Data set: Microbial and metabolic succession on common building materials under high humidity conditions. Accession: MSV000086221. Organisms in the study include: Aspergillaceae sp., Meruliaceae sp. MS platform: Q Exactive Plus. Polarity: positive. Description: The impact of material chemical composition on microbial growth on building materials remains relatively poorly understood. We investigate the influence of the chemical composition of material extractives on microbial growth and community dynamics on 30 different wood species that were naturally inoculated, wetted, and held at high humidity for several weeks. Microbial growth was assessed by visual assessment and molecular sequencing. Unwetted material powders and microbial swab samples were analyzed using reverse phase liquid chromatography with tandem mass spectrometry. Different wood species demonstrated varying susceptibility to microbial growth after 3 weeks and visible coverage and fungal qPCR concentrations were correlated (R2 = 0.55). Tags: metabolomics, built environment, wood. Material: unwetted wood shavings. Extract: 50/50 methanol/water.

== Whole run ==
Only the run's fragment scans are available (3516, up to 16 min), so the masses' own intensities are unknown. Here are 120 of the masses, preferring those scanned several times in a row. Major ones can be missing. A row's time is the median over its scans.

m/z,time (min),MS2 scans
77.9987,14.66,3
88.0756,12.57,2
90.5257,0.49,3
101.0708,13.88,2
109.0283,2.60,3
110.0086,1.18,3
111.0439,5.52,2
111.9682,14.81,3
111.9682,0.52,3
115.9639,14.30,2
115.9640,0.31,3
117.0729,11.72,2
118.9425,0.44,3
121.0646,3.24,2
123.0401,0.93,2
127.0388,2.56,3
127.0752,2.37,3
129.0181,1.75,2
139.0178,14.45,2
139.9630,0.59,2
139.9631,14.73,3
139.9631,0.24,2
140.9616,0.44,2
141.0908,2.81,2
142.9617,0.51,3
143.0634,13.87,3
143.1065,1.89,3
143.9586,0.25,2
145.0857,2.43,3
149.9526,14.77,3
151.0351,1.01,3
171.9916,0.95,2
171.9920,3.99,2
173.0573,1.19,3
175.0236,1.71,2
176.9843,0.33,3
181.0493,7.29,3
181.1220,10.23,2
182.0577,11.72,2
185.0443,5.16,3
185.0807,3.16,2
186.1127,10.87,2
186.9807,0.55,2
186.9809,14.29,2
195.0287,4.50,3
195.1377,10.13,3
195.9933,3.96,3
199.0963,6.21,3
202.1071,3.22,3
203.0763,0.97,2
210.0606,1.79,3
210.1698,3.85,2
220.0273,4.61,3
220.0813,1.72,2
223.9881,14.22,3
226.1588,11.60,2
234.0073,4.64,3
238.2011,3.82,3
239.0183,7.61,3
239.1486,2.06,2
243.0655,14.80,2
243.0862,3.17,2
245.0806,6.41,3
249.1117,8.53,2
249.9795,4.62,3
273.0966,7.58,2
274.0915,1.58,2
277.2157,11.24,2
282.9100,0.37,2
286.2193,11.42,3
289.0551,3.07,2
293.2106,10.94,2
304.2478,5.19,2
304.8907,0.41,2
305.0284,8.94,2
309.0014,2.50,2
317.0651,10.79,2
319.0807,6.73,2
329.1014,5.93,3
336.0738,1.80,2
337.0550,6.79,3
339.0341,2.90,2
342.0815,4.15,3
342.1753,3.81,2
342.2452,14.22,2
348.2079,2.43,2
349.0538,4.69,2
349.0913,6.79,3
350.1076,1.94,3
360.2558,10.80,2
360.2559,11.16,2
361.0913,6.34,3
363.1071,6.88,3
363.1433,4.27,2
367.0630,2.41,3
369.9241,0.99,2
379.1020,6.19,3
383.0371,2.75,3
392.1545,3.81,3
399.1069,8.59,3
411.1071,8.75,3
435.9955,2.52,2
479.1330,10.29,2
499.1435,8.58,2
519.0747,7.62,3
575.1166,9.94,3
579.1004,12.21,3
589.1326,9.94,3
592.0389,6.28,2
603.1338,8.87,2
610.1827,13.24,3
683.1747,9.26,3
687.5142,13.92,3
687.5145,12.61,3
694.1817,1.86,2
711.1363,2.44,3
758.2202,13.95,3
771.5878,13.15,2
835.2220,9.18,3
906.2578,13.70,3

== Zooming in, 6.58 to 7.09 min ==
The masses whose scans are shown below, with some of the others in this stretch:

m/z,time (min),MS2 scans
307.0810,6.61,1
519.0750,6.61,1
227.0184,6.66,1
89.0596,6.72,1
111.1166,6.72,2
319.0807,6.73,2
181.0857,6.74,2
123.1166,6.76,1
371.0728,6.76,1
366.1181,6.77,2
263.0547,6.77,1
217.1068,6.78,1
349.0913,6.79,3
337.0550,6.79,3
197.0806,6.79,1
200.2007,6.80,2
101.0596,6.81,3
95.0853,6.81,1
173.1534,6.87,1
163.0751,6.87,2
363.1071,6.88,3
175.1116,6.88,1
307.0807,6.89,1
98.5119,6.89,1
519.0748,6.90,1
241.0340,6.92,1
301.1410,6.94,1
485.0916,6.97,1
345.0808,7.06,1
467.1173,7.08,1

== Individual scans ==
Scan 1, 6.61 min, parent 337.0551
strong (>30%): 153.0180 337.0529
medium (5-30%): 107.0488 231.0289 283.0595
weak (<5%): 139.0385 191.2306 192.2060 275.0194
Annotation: Best ion formula, uncertain: C15H13O9+.
Annotated peaks: 337.0529 C15H13O9+ precursor; 275.0194 C13H7O7+ (loss of C2H6O2); 231.0289 C12H7O5+ (loss of C3H6O4); 153.0180 C7H5O4+ (loss of C8H8O5); 139.0385 C7H7O3+ (loss of C8H6O6); 107.0488 C7H7O+
Ranked candidates for C15H12O9 [M+H]+: O=C1c2c(O)cc(O)cc2OC(c2cc(O)c(O)c(O)c2)C1(O)O 46%; O=C(O)CC1OC(=O)C=C1C1Oc2cc(O)cc(O)c2C(=O)C1O 5%; not listed 49%

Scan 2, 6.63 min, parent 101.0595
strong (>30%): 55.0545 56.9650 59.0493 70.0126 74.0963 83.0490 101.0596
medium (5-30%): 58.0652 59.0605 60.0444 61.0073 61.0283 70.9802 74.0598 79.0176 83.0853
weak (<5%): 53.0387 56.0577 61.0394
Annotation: Ion formula C5H9O2+; adduct and structure open. May be an in-source fragment.

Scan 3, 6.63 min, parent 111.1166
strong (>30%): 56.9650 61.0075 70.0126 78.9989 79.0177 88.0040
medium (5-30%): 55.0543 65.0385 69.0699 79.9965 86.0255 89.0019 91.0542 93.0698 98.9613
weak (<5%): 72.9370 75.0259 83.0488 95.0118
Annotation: Best ion formula, uncertain: C8H15+. May be an in-source fragment. Some main peaks are unassigned, so the spectrum may be mixed.

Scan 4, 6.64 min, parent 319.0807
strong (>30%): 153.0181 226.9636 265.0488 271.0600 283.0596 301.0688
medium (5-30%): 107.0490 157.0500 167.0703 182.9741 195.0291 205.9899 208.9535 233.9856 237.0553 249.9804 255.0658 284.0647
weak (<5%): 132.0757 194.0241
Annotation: Ion C16H15O7+, likely [M+H]+ of C16H14O7; structure open.
Annotated peaks: 301.0688 C16H13O6+ (loss of H2O); 283.0596 C16H11O5+ (loss of 2 H2O); 271.0600 C15H11O5+ (loss of CH4O2); 265.0488 C16H9O4+ (loss of 3 H2O); 255.0658 C15H11O4+ (loss of CH2O2 + H2O); 237.0553 C15H9O3+; 195.0291 C9H7O5+ (loss of C7H8O2); 167.0703 C9H11O3+ (loss of C7H4O4); 157.0500 C7H9O4+ (loss of C9H6O3); 153.0181 C7H5O4+ (loss of C9H10O3); 107.0490 C7H7O+

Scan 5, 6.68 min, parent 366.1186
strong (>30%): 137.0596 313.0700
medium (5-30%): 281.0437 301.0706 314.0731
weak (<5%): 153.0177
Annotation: Ion formula C17H20NO8+; adduct and structure open.
Annotated peaks: 313.0700 C17H13O6+ (loss of 2 H2O + NH3); 301.0706 C16H13O6+; 281.0437 C16H9O5+; 153.0177 C7H5O4+; 137.0596 C8H9O2+

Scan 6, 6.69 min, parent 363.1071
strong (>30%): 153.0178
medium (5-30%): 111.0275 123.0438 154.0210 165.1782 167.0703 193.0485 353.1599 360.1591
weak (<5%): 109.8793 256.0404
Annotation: Best ion formula, uncertain: C18H19O8+.
Annotated peaks: 193.0485 C10H9O4+ (loss of C8H10O4); 167.0703 C9H11O3+ (loss of C9H8O5); 153.0178 C7H5O4+; 123.0438 C7H7O2+
Ranked candidates for C18H18O8 [M+H]+: Cc1c(O)cc(O)c2c1OCC(OC(=O)c1cc(O)c(O)c(O)c1)C2C 11%; not listed 89%

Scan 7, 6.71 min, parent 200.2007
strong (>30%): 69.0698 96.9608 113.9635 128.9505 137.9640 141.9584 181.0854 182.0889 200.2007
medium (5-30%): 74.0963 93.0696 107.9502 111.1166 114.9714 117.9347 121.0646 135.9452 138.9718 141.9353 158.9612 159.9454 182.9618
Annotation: Best ion formula, uncertain: C12H26NO+. This spectrum alone may not be enough to confirm it. Some main peaks are unassigned, so the spectrum may be mixed.

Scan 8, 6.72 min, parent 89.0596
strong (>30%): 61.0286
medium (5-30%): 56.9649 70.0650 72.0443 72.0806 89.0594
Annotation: Likely Ethyl acetate, CCOC(C)=O (C4H8O2, [M+H]+).
Annotated peaks: 89.0594 C4H9O2+ precursor; 61.0286 C2H5O2+ (loss of C2H4)
Ranked candidates for C4H8O2 [M+H]+: Ethyl acetate, CCOC(C)=O 72%; not listed 28%

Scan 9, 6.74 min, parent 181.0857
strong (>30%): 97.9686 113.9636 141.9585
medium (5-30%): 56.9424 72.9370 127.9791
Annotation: Ion formula C10H13O3+; adduct and structure open. Some main peaks are unassigned, so the spectrum may be mixed.

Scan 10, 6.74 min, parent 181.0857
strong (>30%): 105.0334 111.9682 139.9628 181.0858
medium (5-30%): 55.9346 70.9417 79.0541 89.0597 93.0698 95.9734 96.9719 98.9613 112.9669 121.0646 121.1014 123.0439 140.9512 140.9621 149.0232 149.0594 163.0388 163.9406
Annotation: Ion formula C10H13O3+; adduct and structure open. Some main peaks are unassigned, so the spectrum may be mixed.

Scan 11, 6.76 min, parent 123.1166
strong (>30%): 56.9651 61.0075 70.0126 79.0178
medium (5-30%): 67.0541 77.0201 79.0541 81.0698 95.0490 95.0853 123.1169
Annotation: Best ion formula, uncertain: C9H15+. May be an in-source fragment.

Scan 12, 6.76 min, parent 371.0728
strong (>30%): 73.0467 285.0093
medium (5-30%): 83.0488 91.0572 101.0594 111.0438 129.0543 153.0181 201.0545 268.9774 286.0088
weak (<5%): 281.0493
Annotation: Reads as siloxane background ion.

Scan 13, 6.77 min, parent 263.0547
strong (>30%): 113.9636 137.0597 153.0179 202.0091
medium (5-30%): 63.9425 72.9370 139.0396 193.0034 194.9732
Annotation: [M+H]+ of C13H10O6; best candidate, uncertain: Maclurin, O=C(c1ccc(O)c(O)c1)c1c(O)cc(O)cc1O.

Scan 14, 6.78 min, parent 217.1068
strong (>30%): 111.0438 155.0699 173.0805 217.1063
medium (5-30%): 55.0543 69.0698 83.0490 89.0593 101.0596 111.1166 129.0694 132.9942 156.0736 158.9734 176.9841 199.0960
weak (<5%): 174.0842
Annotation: [M+H]+ of C10H16O5; best candidate, uncertain: Lactone G (AA-DEG), O=C1CCCCC(=O)OCCOCCO1.
Annotated peaks: 217.1063 C10H17O5+ precursor; 199.0960 C10H15O4+ (loss of H2O); 173.0805 C8H13O4+ (loss of C2H4O); 155.0699 C8H11O3+ (loss of C2H6O2); 111.1166 C8H15+ (loss of C2H2O5); 111.0438 C6H7O2+ (loss of C4H10O3); 101.0596 C5H9O2+ (loss of C5H8O3); 89.0593 C4H9O2+ (loss of C6H8O3); 83.0490 C5H7O+ (loss of C5H10O4); 69.0698 C5H9+ (loss of C5H8O5); 55.0543 C4H7+ (loss of C6H10O5)
Ranked candidates for C10H16O5 [M+H]+: Lactone G (AA-DEG), O=C1CCCCC(=O)OCCOCCO1 61%; not listed 39%

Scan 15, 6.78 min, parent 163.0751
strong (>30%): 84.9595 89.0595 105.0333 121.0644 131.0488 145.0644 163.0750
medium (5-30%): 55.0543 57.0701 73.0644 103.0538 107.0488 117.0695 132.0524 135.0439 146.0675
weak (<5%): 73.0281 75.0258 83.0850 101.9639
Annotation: Ion formula C10H11O2+; adduct and structure open. May be an in-source fragment.
Annotated peaks: 163.0750 C10H11O2+ precursor; 145.0644 C10H9O+ (loss of H2O); 135.0439 C8H7O2+ (loss of C2H4); 131.0488 C9H7O+ (loss of CH4O); 121.0644 C8H9O+ (loss of C2H2O); 117.0695 C9H9+ (loss of CH2O2); 107.0488 C7H7O+ (loss of C3H4O); 105.0333 C7H5O+ (loss of C3H6O); 103.0538 C8H7+ (loss of C2H4O2); 73.0281 C3H5O2+ (loss of C7H6); 55.0543 C4H7+ (loss of C6H4O2)

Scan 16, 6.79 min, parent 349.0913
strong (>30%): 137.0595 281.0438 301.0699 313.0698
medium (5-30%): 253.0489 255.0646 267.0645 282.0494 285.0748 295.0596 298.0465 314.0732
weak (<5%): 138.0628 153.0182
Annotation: Ion C17H17O8+, likely [M+H]+ of C17H16O8; structure open.
Annotated peaks: 313.0698 C17H13O6+ (loss of 2 H2O); 301.0699 C16H13O6+ (loss of CH4O2); 298.0465 C16H10O6+•; 295.0596 C17H11O5+ (loss of 3 H2O); 285.0748 C16H13O5+ (loss of CH2O2 + H2O); 281.0438 C16H9O5+; 267.0645 C16H11O4+; 255.0646 C15H11O4+ (loss of C2H6O4); 253.0489 C15H9O4+; 153.0182 C7H5O4+ (loss of C10H12O4); 137.0595 C8H9O2+

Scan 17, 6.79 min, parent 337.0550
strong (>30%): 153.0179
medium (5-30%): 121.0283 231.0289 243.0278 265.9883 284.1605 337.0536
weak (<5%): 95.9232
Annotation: Level 4: C15H12O9 | [M+H]+.
Annotated peaks: 337.0536 C15H13O9+ precursor; 243.0278 C13H7O5+ (loss of C2H6O4); 231.0289 C12H7O5+ (loss of C3H6O4); 153.0179 C7H5O4+ (loss of C8H8O5); 121.0283 C7H5O2+

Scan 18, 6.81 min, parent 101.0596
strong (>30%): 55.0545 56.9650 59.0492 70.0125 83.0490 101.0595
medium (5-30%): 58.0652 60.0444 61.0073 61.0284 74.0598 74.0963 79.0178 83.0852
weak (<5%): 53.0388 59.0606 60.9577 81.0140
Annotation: Ion formula C5H9O2+; adduct and structure open. May be an in-source fragment.
Annotated peaks: 101.0595 C5H9O2+ precursor; 83.0490 C5H7O+ (loss of H2O); 61.0284 C2H5O2+ (loss of C3H4); 59.0492 C3H7O+ (loss of C2H2O); 55.0545 C4H7+ (loss of CH2O2); 53.0388 C4H5+ (loss of CH4O2)

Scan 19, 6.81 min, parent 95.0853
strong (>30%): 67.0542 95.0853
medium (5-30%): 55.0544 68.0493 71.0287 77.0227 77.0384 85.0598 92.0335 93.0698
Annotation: Ion formula C7H11+; adduct and structure open.
Annotated peaks: 95.0853 C7H11+ precursor; 67.0542 C5H7+ (loss of C2H4); 55.0544 C4H7+ (loss of C3H4)

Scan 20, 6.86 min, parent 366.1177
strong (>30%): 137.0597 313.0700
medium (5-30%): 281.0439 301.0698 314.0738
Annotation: Comes out with scan 16, and the two masses fit one molecule, C17H16O8, as [M+H]+ there and [M+NH4]+ here. That would make the ion C17H20NO8+.
Annotated peaks: 313.0700 C17H13O6+ (loss of 2 H2O + NH3); 301.0698 C16H13O6+; 281.0439 C16H9O5+; 137.0597 C8H9O2+

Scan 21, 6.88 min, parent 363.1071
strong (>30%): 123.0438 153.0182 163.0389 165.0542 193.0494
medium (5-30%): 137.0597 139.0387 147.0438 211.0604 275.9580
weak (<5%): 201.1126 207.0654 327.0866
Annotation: Ion formula C18H19O8+; adduct and structure open.
Annotated peaks: 327.0866 C18H15O6+ (loss of 2 H2O); 211.0604 C10H11O5+ (loss of C8H8O3); 207.0654 C11H11O4+ (loss of C7H8O4); 193.0494 C10H9O4+ (loss of C8H10O4); 165.0542 C9H9O3+ (loss of C9H10O5); 163.0389 C9H7O3+; 153.0182 C7H5O4+; 147.0438 C9H7O2+; 139.0387 C7H7O3+; 137.0597 C8H9O2+; 123.0438 C7H7O2+

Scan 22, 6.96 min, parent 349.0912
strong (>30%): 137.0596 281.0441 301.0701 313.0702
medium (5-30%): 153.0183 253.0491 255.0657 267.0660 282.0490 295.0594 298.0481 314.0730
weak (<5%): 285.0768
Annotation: Ion C17H17O8+, likely [M+H]+ of C17H16O8; structure open.
Annotated peaks: 313.0702 C17H13O6+ (loss of 2 H2O); 301.0701 C16H13O6+ (loss of CH4O2); 295.0594 C17H11O5+ (loss of 3 H2O); 285.0768 C16H13O5+ (loss of CH2O2 + H2O); 281.0441 C16H9O5+; 267.0660 C16H11O4+; 255.0657 C15H11O4+ (loss of C2H6O4); 253.0491 C15H9O4+; 153.0183 C7H5O4+ (loss of C10H12O4); 137.0596 C8H9O2+

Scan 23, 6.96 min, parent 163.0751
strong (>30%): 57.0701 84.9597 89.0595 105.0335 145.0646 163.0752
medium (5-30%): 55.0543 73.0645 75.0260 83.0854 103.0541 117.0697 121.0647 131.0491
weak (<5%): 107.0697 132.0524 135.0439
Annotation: Ion formula C10H11O2+; adduct and structure open.
Annotated peaks: 163.0752 C10H11O2+ precursor; 145.0646 C10H9O+ (loss of H2O); 135.0439 C8H7O2+ (loss of C2H4); 131.0491 C9H7O+ (loss of CH4O); 121.0647 C8H9O+ (loss of C2H2O); 117.0697 C9H9+ (loss of CH2O2); 105.0335 C7H5O+ (loss of C3H6O); 103.0541 C8H7+ (loss of C2H4O2); 55.0543 C4H7+ (loss of C6H4O2)

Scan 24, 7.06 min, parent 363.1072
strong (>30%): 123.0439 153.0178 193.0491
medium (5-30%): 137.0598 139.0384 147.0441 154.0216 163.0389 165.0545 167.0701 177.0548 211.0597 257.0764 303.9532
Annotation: Ion formula C18H19O8+; adduct and structure open.
Annotated peaks: 211.0597 C10H11O5+ (loss of C8H8O3); 193.0491 C10H9O4+ (loss of C8H10O4); 177.0548 C10H9O3+ (loss of C8H10O5); 167.0701 C9H11O3+ (loss of C9H8O5); 165.0545 C9H9O3+ (loss of C9H10O5); 163.0389 C9H7O3+; 153.0178 C7H5O4+; 147.0441 C9H7O2+; 139.0384 C7H7O3+; 137.0598 C8H9O2+; 123.0439 C7H7O2+

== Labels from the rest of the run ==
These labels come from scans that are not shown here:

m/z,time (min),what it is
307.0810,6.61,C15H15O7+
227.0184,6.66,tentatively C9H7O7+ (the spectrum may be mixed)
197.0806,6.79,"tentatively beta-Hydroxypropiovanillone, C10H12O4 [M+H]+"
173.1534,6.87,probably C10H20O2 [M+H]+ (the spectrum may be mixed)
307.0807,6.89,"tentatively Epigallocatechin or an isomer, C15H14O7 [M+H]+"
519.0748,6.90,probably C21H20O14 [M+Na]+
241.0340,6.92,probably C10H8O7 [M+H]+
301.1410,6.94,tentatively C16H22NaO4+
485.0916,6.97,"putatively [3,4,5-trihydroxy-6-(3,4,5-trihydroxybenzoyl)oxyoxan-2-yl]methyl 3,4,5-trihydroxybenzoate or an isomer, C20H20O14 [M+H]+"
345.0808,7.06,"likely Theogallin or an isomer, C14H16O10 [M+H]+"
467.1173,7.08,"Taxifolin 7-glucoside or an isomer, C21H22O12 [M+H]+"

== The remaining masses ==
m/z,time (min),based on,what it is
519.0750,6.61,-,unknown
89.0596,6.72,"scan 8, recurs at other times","likely Ethyl acetate, C4H8O2 [M+H]+, usually a lab contaminant (perhaps background, or a peak's tail)"
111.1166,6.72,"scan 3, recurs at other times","tentatively C8H15+ (the spectrum may be mixed) (perhaps background, or a peak's tail)"
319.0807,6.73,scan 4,probably C16H14O7 [M+H]+
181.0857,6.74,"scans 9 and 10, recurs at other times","probably C10H13O3+ (the spectrum may be mixed) (perhaps background, or a peak's tail)"
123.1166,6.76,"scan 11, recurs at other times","tentatively C9H15+ (perhaps background, or a peak's tail)"
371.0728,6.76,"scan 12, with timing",probably [M+Na]+ of the molecule that gives 349.0913 (C17H16O8)
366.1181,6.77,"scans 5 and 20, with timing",probably [M+NH4]+ of the molecule that gives 349.0913 (C17H16O8)
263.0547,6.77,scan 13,"tentatively Maclurin, C13H10O6 [M+H]+"
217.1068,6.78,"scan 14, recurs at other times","tentatively Lactone G (AA-DEG), C10H16O5 [M+H]+, usually a lab contaminant (perhaps background, or a peak's tail)"
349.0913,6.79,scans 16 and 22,probably C17H16O8 [M+H]+
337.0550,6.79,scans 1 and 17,probably C15H12O9 [M+H]+
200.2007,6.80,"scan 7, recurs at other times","tentatively C12H26NO+ (the spectrum may be mixed) (perhaps background, or a peak's tail)"
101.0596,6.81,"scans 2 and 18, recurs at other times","probably C5H9O2+ (perhaps background, or a peak's tail)"
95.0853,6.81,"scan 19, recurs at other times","C7H11+ (perhaps background, or a peak's tail)"
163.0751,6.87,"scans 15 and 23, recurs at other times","C10H11O2+ (perhaps background, or a peak's tail)"
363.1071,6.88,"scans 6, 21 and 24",tentatively C18H19O8+
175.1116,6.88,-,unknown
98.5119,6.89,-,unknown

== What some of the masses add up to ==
- At 6.79 min, 3 masses probably come from one molecule, C17H16O8: 349.0913 [M+H]+, 371.0728 [M+Na]+ and 366.1181 [M+NH4]+.